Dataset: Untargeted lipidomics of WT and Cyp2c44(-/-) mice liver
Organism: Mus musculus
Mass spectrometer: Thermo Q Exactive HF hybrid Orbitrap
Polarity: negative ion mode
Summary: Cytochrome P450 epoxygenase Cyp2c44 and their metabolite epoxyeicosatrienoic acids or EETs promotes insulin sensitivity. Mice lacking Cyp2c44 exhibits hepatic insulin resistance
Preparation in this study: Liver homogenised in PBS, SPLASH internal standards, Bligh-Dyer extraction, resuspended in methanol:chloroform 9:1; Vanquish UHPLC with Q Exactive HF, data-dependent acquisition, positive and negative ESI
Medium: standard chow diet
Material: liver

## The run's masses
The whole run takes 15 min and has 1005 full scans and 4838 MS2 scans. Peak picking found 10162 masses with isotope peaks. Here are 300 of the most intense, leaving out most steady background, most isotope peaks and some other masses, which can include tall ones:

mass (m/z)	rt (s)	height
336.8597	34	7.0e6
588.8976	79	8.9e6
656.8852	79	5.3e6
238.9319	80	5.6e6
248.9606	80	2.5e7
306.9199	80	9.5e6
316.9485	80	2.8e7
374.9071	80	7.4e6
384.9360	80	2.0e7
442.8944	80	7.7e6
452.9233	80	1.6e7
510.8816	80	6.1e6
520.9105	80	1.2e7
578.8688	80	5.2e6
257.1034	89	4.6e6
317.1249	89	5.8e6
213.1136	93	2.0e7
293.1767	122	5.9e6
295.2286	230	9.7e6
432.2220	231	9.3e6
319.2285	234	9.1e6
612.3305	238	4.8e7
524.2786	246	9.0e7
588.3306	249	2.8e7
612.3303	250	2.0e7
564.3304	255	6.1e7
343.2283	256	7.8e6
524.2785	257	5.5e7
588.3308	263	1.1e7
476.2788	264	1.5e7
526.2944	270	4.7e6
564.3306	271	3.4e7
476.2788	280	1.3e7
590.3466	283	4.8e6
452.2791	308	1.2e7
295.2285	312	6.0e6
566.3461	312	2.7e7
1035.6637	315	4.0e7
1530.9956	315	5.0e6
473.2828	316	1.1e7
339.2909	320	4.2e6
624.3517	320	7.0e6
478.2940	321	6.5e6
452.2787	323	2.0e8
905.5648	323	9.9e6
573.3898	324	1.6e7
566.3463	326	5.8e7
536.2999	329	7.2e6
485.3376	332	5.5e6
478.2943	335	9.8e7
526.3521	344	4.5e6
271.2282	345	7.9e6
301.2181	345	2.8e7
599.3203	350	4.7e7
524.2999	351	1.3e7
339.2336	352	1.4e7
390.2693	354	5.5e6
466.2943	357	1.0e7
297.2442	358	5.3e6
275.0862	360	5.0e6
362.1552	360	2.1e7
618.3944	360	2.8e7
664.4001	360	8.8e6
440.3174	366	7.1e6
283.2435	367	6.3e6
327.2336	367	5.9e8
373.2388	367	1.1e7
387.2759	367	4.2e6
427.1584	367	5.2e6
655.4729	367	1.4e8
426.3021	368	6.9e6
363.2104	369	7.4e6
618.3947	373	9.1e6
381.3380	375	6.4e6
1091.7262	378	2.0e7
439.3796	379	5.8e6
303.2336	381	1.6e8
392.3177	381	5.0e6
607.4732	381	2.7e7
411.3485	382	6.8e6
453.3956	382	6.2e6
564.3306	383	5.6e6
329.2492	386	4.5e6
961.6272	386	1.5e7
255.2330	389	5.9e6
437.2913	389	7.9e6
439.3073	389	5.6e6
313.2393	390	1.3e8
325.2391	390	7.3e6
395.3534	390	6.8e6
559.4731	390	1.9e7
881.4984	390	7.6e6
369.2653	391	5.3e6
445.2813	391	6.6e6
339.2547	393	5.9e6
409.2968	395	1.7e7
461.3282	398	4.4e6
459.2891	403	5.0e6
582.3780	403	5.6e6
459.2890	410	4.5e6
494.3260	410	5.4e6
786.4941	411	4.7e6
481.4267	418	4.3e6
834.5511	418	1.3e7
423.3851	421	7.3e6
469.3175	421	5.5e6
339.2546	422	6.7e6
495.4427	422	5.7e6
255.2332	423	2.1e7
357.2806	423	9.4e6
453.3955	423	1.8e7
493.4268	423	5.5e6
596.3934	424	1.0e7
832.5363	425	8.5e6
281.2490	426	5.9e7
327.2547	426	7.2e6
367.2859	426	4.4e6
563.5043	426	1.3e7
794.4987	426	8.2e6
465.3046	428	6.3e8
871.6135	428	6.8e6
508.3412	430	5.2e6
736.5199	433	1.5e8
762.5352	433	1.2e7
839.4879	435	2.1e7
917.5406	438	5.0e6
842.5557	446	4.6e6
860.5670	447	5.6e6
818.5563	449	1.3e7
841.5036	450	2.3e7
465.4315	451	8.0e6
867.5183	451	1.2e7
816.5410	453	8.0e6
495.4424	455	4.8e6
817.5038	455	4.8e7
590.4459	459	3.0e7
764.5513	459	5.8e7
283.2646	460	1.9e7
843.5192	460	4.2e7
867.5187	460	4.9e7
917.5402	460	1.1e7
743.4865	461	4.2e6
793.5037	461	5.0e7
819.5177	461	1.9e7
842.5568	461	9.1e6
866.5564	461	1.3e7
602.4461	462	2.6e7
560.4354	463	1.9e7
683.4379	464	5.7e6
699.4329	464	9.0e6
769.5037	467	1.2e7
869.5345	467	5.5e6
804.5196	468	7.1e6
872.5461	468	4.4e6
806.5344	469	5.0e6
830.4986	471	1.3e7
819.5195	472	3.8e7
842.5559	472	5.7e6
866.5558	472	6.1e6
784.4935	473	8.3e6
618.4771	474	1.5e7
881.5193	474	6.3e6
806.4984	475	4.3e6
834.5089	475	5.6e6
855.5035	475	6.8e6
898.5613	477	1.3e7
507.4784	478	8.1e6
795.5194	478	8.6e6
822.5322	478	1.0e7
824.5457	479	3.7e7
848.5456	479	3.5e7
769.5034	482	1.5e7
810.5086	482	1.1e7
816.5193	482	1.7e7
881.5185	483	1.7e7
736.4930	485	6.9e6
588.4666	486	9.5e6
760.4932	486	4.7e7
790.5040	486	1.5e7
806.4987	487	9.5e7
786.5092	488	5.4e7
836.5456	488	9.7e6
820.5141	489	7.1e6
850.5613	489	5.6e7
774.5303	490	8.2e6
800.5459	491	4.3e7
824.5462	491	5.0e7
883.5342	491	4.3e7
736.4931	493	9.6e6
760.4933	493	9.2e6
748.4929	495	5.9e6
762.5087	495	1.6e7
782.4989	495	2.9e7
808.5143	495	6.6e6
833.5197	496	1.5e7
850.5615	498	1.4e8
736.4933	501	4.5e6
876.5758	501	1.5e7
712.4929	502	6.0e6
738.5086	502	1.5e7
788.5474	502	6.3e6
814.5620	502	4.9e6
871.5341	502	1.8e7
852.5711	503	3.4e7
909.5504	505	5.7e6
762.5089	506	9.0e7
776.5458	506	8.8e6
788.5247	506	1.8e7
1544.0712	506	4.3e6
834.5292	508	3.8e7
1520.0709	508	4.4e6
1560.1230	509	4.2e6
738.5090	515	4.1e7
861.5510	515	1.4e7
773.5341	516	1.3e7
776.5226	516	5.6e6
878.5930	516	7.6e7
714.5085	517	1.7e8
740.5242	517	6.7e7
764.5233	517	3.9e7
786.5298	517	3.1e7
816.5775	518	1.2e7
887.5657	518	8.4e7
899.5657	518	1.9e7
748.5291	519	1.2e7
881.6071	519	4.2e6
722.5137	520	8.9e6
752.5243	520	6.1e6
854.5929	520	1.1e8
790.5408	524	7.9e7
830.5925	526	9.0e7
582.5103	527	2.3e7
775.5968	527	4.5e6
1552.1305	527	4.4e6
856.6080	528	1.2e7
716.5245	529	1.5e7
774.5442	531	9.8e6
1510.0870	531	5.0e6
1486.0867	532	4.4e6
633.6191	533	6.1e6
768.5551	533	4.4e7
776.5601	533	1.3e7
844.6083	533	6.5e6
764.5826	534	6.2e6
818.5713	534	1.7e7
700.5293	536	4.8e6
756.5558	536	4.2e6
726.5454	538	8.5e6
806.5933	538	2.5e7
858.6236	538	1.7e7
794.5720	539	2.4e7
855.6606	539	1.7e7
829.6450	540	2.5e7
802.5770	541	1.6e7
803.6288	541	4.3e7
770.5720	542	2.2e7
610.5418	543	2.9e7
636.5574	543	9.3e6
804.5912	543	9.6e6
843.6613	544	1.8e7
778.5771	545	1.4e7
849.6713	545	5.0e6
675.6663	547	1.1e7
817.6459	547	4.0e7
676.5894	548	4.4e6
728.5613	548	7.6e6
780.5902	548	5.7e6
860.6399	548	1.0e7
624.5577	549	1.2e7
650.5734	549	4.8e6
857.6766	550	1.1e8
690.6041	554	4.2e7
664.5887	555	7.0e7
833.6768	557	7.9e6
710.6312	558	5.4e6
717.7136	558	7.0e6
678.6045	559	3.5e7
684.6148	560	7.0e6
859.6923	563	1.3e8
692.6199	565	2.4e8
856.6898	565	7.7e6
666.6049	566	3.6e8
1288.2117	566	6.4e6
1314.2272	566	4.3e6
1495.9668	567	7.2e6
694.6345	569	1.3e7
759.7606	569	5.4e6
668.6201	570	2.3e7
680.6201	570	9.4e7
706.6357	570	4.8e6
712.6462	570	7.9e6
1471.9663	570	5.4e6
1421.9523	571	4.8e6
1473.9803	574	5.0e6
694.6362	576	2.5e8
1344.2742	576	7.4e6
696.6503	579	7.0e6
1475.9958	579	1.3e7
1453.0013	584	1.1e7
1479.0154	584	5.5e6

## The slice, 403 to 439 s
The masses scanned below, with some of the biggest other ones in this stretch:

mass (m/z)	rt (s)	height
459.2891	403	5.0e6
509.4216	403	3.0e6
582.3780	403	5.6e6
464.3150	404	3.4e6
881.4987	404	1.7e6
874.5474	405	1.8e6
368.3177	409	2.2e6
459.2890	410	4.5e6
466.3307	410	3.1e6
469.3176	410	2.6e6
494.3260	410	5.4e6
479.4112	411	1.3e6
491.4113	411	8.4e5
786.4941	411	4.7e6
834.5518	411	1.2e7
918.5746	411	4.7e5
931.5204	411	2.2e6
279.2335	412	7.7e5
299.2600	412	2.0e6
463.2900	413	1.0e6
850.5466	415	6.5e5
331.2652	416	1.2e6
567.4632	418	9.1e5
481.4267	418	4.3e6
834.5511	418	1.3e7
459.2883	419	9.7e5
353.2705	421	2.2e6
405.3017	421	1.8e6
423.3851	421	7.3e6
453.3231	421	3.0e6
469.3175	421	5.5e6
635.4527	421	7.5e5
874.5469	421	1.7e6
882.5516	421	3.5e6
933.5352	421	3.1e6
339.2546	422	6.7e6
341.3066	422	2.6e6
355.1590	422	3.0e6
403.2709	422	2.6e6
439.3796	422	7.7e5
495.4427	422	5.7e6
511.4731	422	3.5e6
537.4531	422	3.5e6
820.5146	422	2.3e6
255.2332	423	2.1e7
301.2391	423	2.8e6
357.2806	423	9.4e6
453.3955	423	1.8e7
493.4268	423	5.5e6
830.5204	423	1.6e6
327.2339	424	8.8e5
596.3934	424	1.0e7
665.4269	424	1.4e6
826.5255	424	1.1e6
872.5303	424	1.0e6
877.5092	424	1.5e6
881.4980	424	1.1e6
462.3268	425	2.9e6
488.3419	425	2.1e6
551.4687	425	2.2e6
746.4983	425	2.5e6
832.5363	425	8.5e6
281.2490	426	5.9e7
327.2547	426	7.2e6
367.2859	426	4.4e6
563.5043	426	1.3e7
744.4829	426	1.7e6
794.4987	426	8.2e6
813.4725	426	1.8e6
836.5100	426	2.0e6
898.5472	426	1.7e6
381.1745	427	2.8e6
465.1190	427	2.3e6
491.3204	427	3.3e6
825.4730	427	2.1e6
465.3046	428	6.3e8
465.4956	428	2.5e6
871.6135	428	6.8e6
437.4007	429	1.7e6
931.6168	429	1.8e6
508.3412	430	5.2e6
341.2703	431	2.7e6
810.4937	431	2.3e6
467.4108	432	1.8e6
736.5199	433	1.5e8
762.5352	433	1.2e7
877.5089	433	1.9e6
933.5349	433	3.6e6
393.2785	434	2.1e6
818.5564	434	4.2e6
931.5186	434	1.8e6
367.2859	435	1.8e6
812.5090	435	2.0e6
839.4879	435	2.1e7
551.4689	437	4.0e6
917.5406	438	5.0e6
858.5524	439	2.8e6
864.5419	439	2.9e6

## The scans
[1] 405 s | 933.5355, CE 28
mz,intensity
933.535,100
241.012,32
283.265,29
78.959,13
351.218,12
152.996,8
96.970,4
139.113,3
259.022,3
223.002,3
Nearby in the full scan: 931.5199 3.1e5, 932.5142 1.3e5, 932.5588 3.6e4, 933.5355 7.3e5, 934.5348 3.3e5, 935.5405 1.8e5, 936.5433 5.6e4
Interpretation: Probably PI 38:4;O3, C47H83O16P, as [M-H]-.
Peak formulas, by exact mass:
  78.959 O3P-
  96.970 H2O4P-
  139.113 C9H15O-
  152.996 C3H6O5P-
  223.002 C6H8O7P-
  241.012 C6H10O8P-
  259.022 C6H12O9P-
  283.265 C18H35O2-
  351.218 C20H31O5-
  933.535 C47H82O16P- precursor

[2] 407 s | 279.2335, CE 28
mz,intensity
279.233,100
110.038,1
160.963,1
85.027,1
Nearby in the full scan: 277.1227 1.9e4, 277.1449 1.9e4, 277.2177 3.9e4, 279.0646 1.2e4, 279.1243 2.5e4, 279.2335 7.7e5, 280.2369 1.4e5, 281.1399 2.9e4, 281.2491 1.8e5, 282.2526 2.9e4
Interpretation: Ion formula probably C18H31O2-. Possibly formed in the source.

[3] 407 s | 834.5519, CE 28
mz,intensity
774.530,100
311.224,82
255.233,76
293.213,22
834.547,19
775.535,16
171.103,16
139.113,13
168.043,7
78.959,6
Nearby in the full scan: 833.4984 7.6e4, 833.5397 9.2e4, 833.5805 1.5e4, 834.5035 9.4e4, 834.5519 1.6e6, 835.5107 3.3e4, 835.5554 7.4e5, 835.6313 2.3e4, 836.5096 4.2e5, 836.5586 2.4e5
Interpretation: Probably PC 34:2;O2, C42H80NO10P, as [M+HCOO]-.
Peak formulas, by exact mass:
  78.959 O3P-
  139.113 C9H15O-
  168.043 C4H11NO4P-
  171.103 C9H15O3-
  255.233 C16H31O2-
  293.213 C18H29O3-
  311.224 C18H31O4-
  774.530 C41H77NO10P- (C2H4O2 lost)
  834.547 C43H81NO12P- precursor

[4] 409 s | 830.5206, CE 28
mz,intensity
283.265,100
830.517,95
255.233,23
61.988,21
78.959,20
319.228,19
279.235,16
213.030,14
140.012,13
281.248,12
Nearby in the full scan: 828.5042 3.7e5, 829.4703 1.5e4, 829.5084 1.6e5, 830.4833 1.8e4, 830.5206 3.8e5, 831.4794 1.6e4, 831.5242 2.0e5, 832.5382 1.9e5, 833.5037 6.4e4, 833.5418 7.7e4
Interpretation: Ion formula probably C43H77NO12P-.
Peak formulas, by exact mass:
  78.959 O3P-
  140.012 C2H7NO4P-
  255.233 C16H31O2-
  281.248 C18H33O2-
  283.265 C18H35O2-
  319.228 C20H31O3-
  830.517 C43H77NO12P- precursor

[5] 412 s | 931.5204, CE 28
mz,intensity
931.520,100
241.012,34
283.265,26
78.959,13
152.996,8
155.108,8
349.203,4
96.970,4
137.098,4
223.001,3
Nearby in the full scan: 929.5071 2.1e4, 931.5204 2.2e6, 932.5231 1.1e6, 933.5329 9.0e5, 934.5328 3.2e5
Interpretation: Ion formula probably C47H80O16P-.
Peak formulas, by exact mass:
  78.959 O3P-
  96.970 H2O4P-
  137.098 C9H13O-
  152.996 C3H6O5P-
  155.108 C9H15O2-
  223.001 C6H8O7P-
  241.012 C6H10O8P-
  283.265 C18H35O2-
  349.203 C20H29O5-
  931.520 C47H80O16P- precursor

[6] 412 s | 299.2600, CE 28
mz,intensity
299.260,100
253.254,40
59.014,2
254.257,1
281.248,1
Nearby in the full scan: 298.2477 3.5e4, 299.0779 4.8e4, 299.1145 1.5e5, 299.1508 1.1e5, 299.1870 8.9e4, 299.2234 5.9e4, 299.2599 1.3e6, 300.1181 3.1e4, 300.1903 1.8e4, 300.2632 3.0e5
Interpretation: The ion is C18H35O3-. Class: Fatty Acyls.
Peak formulas, by exact mass:
  253.254 C17H33O- (CH2O2 lost)
  299.260 C18H35O3- precursor

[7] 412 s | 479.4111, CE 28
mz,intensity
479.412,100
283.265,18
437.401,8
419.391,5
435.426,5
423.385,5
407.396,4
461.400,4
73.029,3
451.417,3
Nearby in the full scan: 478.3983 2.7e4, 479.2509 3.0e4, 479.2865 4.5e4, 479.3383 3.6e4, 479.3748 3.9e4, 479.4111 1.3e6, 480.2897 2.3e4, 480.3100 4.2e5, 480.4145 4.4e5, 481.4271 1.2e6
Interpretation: The ion is C30H55O4-.
Peak formulas, by exact mass:
  73.029 C3H5O2-
  283.265 C18H35O2-
  419.391 C28H51O2- (C2H4O2 lost)
  423.385 C27H51O3- (C3H4O lost)
  437.401 C28H53O3- (C2H2O lost)
  451.417 C29H55O3- (CO lost)
  461.400 C30H53O3- (H2O lost)
  479.412 C30H55O4- precursor

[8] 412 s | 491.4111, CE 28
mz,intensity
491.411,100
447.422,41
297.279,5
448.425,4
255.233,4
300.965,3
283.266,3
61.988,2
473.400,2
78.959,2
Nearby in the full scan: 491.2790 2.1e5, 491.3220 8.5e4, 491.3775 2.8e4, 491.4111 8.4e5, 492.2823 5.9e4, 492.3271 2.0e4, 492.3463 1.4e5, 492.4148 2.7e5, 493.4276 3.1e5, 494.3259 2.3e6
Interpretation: Likely formula C31H56O4 ([M-H]-, ion C31H55O4-). Class: Fatty Acyls.
Peak formulas, by exact mass:
  255.233 C16H31O2-
  283.266 C18H35O2-
  447.422 C30H55O2- (CO2 lost)
  473.400 C31H53O3- (H2O lost)
  491.411 C31H55O4- precursor

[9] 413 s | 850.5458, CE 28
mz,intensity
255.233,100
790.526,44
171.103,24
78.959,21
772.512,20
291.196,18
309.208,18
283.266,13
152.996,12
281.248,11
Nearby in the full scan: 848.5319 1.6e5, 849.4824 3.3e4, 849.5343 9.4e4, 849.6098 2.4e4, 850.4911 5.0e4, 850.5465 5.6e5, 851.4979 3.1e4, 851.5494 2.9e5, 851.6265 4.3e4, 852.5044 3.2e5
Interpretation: Precursor loses C2H4O2 to 790.526. Fragments with one fitting formula: 171.103 C9H15O3-.

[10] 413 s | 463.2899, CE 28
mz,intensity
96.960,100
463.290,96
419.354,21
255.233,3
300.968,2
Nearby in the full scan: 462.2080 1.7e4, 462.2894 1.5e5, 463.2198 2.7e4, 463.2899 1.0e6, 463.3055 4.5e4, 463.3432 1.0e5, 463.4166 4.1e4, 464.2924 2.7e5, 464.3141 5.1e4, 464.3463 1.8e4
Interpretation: Ion formula probably C27H43O4S-.
Peak formulas, by exact mass:
  96.960 HO4S-
  463.290 C27H43O4S- precursor

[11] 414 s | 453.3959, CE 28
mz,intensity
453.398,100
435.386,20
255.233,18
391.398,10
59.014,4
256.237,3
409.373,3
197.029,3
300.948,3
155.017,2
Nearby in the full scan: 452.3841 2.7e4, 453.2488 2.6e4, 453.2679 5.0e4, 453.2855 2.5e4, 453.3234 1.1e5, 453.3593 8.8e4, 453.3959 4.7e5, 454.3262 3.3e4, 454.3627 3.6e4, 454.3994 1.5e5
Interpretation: The ion is C28H53O4-.
Peak formulas, by exact mass:
  59.014 C2H3O2-
  255.233 C16H31O2-
  435.386 C28H51O3- (H2O lost)
  453.398 C28H53O4- precursor

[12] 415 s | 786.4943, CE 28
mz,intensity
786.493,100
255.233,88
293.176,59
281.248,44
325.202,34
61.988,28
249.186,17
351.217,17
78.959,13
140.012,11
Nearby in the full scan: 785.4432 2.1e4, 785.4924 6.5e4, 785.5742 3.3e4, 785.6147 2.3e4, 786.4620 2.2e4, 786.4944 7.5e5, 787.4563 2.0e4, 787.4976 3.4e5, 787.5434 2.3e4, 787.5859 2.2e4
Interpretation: Ion formula probably C41H73NO11P-.
Peak formulas, by exact mass:
  78.959 O3P-
  140.012 C2H7NO4P-
  249.186 C16H25O2-
  255.233 C16H31O2-
  281.248 C18H33O2-
  293.176 C17H25O4-
  325.202 C18H29O5-
  351.217 C20H31O5-
  786.493 C41H73NO11P- precursor

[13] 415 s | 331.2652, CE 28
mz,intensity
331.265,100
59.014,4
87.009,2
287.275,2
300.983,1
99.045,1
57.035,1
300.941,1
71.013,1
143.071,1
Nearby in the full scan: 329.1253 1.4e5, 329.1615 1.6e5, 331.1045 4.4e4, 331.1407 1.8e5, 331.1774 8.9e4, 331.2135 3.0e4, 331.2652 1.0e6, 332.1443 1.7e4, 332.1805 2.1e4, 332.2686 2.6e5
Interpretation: Tentatively the lipid FA 22:4 (C22H36O2, [M-H]-). This scan alone may not settle the call.
Peak formulas, by exact mass:
  57.035 C3H5O-
  59.014 C2H3O2-
  71.013 C3H3O2-
  99.045 C5H7O2-
  287.275 C21H35- (CO2 lost)
  331.265 C22H35O2- precursor

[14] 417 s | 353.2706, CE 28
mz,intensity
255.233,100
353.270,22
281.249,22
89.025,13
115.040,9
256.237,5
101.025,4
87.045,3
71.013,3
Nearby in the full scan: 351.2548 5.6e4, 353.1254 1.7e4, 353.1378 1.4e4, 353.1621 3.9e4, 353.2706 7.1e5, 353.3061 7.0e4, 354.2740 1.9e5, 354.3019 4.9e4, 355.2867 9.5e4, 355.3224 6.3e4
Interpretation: Ion formula probably C21H37O4-. Class: Fatty Acyls.
Peak formulas, by exact mass:
  89.025 C3H5O3-
  101.025 C4H5O3-
  115.040 C5H7O3-
  255.233 C16H31O2- (C5H6O2 lost)
  281.249 C18H33O2- (C3H4O2 lost)
  353.270 C21H37O4- precursor

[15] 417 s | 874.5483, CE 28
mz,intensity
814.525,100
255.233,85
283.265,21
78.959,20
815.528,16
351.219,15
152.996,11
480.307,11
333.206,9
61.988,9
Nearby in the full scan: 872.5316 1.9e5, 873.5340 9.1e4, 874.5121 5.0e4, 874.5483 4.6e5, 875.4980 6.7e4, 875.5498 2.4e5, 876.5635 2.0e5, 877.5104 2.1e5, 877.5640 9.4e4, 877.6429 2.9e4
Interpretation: Ion formula probably C45H81NO13P-.
Peak formulas, by exact mass:
  78.959 O3P-
  152.996 C3H6O5P-
  255.233 C16H31O2-
  283.265 C18H35O2-
  351.219 C20H31O5-
  814.525 C43H77NO11P- (C2H4O2 lost)

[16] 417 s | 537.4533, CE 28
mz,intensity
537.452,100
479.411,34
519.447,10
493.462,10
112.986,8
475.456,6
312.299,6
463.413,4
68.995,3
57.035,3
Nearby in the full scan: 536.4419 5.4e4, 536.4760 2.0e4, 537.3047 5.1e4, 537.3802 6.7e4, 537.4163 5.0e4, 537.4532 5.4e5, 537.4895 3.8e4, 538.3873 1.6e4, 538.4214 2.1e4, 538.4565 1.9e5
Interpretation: The ion is C33H61O5-. This scan alone may not settle the call.
Peak formulas, by exact mass:
  57.035 C3H5O-
  479.411 C30H55O4- (C3H6O lost)
  493.462 C32H61O3- (CO2 lost)
  537.452 C33H61O5- precursor

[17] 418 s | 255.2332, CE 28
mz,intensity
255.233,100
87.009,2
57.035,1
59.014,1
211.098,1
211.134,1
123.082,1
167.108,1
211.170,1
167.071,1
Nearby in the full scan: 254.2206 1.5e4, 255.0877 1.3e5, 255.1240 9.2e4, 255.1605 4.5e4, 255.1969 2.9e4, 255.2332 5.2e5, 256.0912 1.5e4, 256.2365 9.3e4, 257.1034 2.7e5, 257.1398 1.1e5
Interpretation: The ion is C16H31O2-. Possibly formed in the source.

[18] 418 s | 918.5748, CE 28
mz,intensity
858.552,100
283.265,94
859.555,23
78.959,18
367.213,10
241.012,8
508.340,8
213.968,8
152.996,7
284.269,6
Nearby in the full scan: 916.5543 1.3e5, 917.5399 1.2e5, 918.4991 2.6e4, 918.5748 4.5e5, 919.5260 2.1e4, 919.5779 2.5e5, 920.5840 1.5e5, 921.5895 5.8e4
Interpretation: Precursor loses C2H4O2 to 858.552.

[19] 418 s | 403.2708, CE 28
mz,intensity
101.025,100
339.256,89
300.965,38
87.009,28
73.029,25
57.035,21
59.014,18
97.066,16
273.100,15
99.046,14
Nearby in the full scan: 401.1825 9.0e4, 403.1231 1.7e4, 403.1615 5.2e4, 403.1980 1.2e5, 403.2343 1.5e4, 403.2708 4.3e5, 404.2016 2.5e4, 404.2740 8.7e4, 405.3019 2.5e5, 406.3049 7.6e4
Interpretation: Ion formula probably C21H39O7-.
Peak formulas, by exact mass:
  57.035 C3H5O-
  59.014 C2H3O2-
  73.029 C3H5O2-
  87.009 C3H3O3-
  97.066 C6H9O-
  99.046 C5H7O2-
  101.025 C4H5O3-
  339.256 C20H35O4- (CH2O2 + H2O lost)

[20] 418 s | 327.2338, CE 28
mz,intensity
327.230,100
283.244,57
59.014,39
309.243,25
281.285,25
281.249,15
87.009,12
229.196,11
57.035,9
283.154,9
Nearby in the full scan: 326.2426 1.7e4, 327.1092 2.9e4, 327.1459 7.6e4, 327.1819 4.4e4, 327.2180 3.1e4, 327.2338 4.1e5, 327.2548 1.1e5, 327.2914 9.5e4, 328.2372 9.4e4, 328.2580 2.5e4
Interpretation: Precursor loses CO2 to 283.244. Fragments with one fitting formula: 87.009 C3H3O3-, 59.014 C2H3O2-, 57.035 C3H5O-.

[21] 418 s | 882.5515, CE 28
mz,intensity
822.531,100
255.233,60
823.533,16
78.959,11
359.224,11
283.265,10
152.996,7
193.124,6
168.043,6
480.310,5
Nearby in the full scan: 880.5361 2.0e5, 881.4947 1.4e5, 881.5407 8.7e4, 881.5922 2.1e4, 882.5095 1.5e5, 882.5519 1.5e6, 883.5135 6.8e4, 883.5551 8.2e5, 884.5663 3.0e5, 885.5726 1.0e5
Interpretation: Tentatively the lipid PC 38:6;O2 (C46H80NO10P, [M+HCOO]-).
Peak formulas, by exact mass:
  78.959 O3P-
  152.996 C3H6O5P-
  168.043 C4H11NO4P-
  193.124 C12H17O2-
  255.233 C16H31O2-
  283.265 C18H35O2-
  359.224 C22H31O4-
  480.310 C23H47NO7P-
  822.531 C45H77NO10P- (C2H4O2 lost)

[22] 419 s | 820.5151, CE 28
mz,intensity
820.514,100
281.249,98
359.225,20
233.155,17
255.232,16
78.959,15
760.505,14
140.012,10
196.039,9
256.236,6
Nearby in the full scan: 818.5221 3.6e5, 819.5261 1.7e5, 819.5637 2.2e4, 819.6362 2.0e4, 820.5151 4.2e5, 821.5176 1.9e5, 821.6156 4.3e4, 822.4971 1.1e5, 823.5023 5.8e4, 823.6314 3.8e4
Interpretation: Probably PE 40:7;O2, C45H76NO10P, as [M-H]-.
Peak formulas, by exact mass:
  78.959 O3P-
  140.012 C2H7NO4P-
  196.039 C5H11NO5P-
  233.155 C15H21O2-
  255.232 C16H31O2-
  281.249 C18H33O2-
  820.514 C45H75NO10P- precursor

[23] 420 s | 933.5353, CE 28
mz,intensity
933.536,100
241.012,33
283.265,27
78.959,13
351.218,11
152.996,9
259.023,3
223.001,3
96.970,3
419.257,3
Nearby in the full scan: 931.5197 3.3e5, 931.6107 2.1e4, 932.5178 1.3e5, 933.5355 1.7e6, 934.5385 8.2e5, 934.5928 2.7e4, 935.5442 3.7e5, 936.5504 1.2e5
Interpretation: Probably PI 38:4;O3, C47H83O16P, as [M-H]-.
Peak formulas, by exact mass:
  78.959 O3P-
  96.970 H2O4P-
  152.996 C3H6O5P-
  223.001 C6H8O7P-
  241.012 C6H10O8P-
  259.023 C6H12O9P-
  283.265 C18H35O2-
  351.218 C20H31O5-
  419.257 C21H40O6P-
  933.536 C47H82O16P- precursor

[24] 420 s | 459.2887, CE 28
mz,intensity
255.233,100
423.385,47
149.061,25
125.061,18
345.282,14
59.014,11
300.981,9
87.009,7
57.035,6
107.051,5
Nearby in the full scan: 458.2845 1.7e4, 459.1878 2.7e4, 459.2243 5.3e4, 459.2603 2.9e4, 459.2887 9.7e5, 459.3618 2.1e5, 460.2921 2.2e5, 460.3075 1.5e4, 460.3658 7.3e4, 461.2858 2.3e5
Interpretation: Ion formula probably C25H44ClO5-. This ion alone may not settle the call.
Peak formulas, by exact mass:
  57.035 C3H5O-
  59.014 C2H3O2-
  87.009 C3H3O3-
  107.051 C7H7O-
  125.061 C7H9O2-
  149.061 C9H9O2-
  255.233 C16H31O2-

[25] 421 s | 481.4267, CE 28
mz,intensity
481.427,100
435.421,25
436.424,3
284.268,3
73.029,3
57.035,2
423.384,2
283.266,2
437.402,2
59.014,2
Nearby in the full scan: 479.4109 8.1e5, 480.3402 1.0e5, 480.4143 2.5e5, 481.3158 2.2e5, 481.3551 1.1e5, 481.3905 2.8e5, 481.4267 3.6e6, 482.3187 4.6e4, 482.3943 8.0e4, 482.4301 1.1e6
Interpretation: The ion is C30H57O4-. This scan alone may not settle the call.
Peak formulas, by exact mass:
  57.035 C3H5O-
  59.014 C2H3O2-
  73.029 C3H5O2-
  283.266 C18H35O2-
  423.384 C27H51O3- (C3H6O lost)
  435.421 C29H55O2- (CH2O2 lost)
  437.402 C28H53O3- (C2H4O lost)
  481.427 C30H57O4- precursor

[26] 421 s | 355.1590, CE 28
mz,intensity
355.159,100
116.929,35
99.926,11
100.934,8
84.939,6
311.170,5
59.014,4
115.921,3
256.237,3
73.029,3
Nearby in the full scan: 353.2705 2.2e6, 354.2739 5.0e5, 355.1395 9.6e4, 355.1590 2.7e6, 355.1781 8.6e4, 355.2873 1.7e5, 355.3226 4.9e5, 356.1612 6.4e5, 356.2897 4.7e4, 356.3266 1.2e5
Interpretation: Likely iron adduct ion: FeC17H31O4-.

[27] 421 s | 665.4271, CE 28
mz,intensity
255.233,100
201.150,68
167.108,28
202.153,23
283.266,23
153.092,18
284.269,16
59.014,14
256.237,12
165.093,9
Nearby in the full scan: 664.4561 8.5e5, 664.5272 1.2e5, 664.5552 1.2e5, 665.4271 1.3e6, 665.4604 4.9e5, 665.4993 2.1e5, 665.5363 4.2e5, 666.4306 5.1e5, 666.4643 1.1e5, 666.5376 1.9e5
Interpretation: Tentative formulas, best first: C37H61O10- 0.89. If C37H61O10-: assigned ions: 283.266 C18H35O2-, 255.233 C16H31O2-, 201.150 C11H21O3-, 167.108 C10H15O2-, 165.093 C10H13O2-, 153.092 C9H13O2-, 59.014 C2H3O2-.

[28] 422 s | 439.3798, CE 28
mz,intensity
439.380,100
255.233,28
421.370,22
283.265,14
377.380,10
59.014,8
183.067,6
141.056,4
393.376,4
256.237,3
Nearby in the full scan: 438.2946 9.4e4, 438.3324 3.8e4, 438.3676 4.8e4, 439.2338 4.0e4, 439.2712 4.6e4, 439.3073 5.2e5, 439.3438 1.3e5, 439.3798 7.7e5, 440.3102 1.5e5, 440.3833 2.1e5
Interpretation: The ion is C27H51O4-.
Peak formulas, by exact mass:
  59.014 C2H3O2-
  141.056 C7H9O3-
  255.233 C16H31O2-
  283.265 C18H35O2-
  377.380 C26H49O- (CH2O3 lost)
  393.376 C26H49O2- (CH2O2 lost)
  421.370 C27H49O3- (H2O lost)
  439.380 C27H51O4- precursor

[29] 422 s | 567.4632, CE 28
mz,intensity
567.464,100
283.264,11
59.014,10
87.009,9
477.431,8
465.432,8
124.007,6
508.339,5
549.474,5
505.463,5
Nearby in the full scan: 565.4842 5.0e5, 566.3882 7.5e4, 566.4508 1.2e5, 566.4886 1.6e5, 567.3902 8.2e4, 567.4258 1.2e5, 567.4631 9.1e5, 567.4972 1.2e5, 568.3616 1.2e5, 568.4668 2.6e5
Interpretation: Ion formula probably C34H63O6-. This scan alone may not settle the call.
Peak formulas, by exact mass:
  59.014 C2H3O2-
  87.009 C3H3O3-
  283.264 C18H35O2-
  465.432 C30H57O3-
  477.431 C31H57O3- (C3H6O3 lost)
  505.463 C33H61O3- (CH2O3 lost)
  567.464 C34H63O6- precursor

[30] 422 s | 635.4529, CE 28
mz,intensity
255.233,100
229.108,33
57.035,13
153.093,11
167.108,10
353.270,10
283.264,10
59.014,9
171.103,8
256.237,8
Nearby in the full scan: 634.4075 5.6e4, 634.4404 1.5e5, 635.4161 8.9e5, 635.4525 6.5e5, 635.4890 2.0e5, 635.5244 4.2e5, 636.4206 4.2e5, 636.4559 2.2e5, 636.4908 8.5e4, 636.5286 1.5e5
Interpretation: Ion formula probably C37H63O8-. The spectrum may be mixed.
Peak formulas, by exact mass:
  57.035 C3H5O-
  59.014 C2H3O2-
  153.093 C9H13O2-
  167.108 C10H15O2-
  171.103 C9H15O3-
  229.108 C11H17O5-
  255.233 C16H31O2-
  283.264 C18H35O2-
  353.270 C21H37O4-

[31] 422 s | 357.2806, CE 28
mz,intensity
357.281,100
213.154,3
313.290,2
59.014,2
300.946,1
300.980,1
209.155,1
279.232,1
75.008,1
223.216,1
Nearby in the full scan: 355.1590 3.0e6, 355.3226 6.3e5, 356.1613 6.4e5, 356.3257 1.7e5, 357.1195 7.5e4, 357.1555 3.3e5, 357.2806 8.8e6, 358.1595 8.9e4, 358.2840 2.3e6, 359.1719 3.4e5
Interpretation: The ion is C24H37O2-.

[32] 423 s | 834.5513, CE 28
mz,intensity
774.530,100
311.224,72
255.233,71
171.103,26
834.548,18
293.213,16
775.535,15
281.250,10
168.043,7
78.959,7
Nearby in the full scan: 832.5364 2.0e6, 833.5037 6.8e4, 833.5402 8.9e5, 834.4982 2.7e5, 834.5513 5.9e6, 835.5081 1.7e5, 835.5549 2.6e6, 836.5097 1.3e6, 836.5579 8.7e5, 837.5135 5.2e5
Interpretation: Probably PC 34:2;O2, C42H80NO10P, as [M+HCOO]-.
Peak formulas, by exact mass:
  78.959 O3P-
  168.043 C4H11NO4P-
  171.103 C9H15O3-
  255.233 C16H31O2-
  281.250 C18H33O2-
  293.213 C18H29O3-
  311.224 C18H31O4-
  774.530 C41H77NO10P- (C2H4O2 lost)
  834.548 C43H81NO12P- precursor

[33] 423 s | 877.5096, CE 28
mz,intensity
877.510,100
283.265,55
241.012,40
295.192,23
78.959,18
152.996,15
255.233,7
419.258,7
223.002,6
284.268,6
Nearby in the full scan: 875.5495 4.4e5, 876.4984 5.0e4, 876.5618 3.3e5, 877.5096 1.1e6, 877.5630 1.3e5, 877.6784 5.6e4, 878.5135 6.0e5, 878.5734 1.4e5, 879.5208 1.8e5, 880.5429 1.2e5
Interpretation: No annotation.

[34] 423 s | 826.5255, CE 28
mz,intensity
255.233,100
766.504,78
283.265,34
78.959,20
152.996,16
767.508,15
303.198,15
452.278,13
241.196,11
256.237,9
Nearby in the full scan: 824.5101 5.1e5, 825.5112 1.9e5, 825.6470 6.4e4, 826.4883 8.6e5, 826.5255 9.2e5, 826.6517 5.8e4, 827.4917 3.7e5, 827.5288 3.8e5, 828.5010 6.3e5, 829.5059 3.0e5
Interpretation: Ion formula probably C44H77NO11P-.
Peak formulas, by exact mass:
  78.959 O3P-
  152.996 C3H6O5P-
  241.196 C18H25-
  255.233 C16H31O2-
  283.265 C18H35O2-
  303.198 C19H27O3-
  452.278 C21H43NO7P-
  766.504 C42H73NO9P- (C2H4O2 lost)

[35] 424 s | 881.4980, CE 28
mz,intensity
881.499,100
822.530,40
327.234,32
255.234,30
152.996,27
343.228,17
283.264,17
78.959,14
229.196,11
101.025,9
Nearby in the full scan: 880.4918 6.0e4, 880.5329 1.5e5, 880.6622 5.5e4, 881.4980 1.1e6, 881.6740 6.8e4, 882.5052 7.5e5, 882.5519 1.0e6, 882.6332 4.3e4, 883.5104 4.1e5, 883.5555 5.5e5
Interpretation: Fragments with one fitting formula: 101.025 C4H5O3-.

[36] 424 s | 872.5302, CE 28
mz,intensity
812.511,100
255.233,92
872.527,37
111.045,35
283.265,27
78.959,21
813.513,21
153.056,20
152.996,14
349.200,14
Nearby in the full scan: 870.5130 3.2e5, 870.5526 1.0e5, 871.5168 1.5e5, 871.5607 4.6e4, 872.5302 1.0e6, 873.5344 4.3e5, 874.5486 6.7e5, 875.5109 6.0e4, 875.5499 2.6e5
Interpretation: Ion formula probably C45H79NO13P-. Class: Glycerophospholipids.
Peak formulas, by exact mass:
  78.959 O3P-
  111.045 C6H7O2-
  152.996 C3H6O5P-
  153.056 C8H9O3-
  255.233 C16H31O2-
  283.265 C18H35O2-
  812.511 C43H75NO11P- (C2H4O2 lost)
  872.527 C45H79NO13P- precursor

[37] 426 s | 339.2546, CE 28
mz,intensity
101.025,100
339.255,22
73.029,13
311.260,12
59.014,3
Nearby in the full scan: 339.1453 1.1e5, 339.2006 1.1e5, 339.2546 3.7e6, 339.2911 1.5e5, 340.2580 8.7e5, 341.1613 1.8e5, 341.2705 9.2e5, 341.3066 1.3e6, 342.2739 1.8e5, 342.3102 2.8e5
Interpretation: The ion is C20H35O4-.
Peak formulas, by exact mass:
  73.029 C3H5O2-
  101.025 C4H5O3-
  311.260 C19H35O3- (CO lost)
  339.255 C20H35O4- precursor

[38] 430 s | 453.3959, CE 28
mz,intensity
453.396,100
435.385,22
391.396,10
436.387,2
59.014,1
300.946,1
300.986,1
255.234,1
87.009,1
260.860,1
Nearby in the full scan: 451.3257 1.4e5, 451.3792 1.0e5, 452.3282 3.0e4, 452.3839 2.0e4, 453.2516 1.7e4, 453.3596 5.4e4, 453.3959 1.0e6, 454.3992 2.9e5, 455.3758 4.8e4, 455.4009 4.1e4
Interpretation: The ion is C28H53O4-.
Peak formulas, by exact mass:
  59.014 C2H3O2-
  391.396 C27H51O- (CH2O3 lost)
  435.385 C28H51O3- (H2O lost)
  453.396 C28H53O4- precursor

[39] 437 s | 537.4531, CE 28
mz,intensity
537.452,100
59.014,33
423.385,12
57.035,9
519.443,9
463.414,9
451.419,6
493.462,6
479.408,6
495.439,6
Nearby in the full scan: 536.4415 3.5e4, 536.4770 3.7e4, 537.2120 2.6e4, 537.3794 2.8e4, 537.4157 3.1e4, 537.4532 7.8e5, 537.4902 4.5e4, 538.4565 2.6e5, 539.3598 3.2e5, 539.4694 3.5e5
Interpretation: The ion is C33H61O5-.
Peak formulas, by exact mass:
  57.035 C3H5O-
  59.014 C2H3O2-
  423.385 C27H51O3-
  493.462 C32H61O3- (CO2 lost)
  519.443 C33H59O4- (H2O lost)
  537.452 C33H61O5- precursor

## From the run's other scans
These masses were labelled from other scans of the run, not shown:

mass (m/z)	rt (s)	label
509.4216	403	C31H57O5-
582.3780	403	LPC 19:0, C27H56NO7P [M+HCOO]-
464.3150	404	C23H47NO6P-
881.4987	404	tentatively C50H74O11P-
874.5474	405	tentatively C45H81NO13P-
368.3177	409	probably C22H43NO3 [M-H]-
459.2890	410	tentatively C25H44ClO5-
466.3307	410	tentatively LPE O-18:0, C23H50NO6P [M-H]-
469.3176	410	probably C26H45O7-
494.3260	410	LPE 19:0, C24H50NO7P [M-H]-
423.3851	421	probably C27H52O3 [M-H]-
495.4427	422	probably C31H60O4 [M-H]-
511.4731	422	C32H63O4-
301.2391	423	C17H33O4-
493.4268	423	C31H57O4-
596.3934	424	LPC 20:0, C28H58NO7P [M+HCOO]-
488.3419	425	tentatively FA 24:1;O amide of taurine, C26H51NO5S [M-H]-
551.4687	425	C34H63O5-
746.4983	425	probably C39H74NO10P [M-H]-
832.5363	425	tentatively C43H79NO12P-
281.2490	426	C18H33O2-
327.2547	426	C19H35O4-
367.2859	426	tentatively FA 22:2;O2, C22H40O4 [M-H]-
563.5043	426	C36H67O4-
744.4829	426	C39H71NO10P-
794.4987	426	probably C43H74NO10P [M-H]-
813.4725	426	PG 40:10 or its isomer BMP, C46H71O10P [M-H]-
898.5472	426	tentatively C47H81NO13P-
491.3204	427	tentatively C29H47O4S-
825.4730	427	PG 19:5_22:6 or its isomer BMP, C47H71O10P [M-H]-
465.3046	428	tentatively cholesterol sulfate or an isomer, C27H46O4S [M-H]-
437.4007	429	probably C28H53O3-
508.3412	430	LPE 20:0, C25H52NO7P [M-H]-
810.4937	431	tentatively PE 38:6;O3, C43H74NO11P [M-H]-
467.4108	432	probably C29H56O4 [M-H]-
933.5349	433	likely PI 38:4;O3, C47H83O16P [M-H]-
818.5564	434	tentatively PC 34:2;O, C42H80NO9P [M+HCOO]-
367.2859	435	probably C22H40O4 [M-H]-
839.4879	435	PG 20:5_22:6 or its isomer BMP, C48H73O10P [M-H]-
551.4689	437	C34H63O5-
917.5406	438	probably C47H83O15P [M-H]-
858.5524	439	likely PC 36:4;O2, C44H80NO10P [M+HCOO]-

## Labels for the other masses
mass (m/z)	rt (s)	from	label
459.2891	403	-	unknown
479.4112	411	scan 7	C30H55O4-
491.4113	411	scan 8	probably C31H56O4 [M-H]-
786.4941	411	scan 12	tentatively C41H73NO11P-
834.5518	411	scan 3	likely PC 34:2;O2, C42H80NO10P [M+HCOO]-
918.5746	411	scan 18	unknown
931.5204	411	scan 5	tentatively C47H80O16P-
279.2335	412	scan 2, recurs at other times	tentatively C18H31O2- (perhaps background, or a peak's tail)
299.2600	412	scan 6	C18H35O3-
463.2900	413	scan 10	tentatively C27H43O4S-
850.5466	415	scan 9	unknown
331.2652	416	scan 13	tentatively FA 22:4, C22H36O2 [M-H]-
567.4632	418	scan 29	tentatively C34H63O6-
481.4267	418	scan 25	probably C30H57O4-
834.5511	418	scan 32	likely PC 34:2;O2, C42H80NO10P [M+HCOO]-
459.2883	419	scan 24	tentatively C25H44ClO5-, which with 469.3175 and 405.3017 fits [M+Cl]- of C25H44O5
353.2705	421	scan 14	tentatively C21H37O4-
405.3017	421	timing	probably [M-H-H2O]- of the molecule that gives 459.2883 (tentatively C25H44O5)
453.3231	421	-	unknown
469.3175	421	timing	probably [M+HCOO]- of the molecule that gives 459.2883 (tentatively C25H44O5)
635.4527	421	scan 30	tentatively C37H63O8- (the spectrum may be mixed)
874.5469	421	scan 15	tentatively C45H81NO13P-
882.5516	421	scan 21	tentatively PC 38:6;O2, C46H80NO10P [M+HCOO]-
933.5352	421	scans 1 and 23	likely PI 38:4;O3, C47H83O16P [M-H]-
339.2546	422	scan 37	C20H35O4-
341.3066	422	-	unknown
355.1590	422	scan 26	probably an iron adduct ion
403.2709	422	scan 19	tentatively C21H39O7-
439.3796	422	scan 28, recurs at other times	C27H51O4- (perhaps background, or a peak's tail)
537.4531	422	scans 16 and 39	probably C33H61O5-
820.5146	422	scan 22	likely PE 40:7;O2, C45H76NO10P [M-H]-
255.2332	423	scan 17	probably C16H31O2-
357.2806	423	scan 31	probably C24H37O2-
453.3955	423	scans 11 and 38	C28H53O4-
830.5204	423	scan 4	tentatively C43H77NO12P-
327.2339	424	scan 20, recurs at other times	unknown (perhaps background, or a peak's tail)
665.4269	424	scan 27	unknown
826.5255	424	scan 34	tentatively C44H77NO11P-
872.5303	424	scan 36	tentatively C45H79NO13P-
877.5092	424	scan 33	unknown
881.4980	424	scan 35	unknown
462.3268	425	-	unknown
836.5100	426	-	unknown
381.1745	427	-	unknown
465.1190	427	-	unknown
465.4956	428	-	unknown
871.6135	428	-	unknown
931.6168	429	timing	probably [2M-H]- of the molecule that gives 465.3046 (tentatively cholesterol sulfate or an isomer)
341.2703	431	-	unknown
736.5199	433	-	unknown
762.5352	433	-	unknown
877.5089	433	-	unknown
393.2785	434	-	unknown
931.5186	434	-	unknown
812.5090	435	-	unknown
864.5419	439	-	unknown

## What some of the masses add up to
- At 419 s, 3 masses probably come from one molecule, C25H44O5: 459.2883 [M+Cl]-, 469.3175 [M+HCOO]- and 405.3017 [M-H-H2O]-.
- At 428 s, 2 masses probably come from one molecule, tentatively cholesterol sulfate or an isomer (C27H46O4S): 465.3046 [M-H]- and 931.6168 [2M-H]-.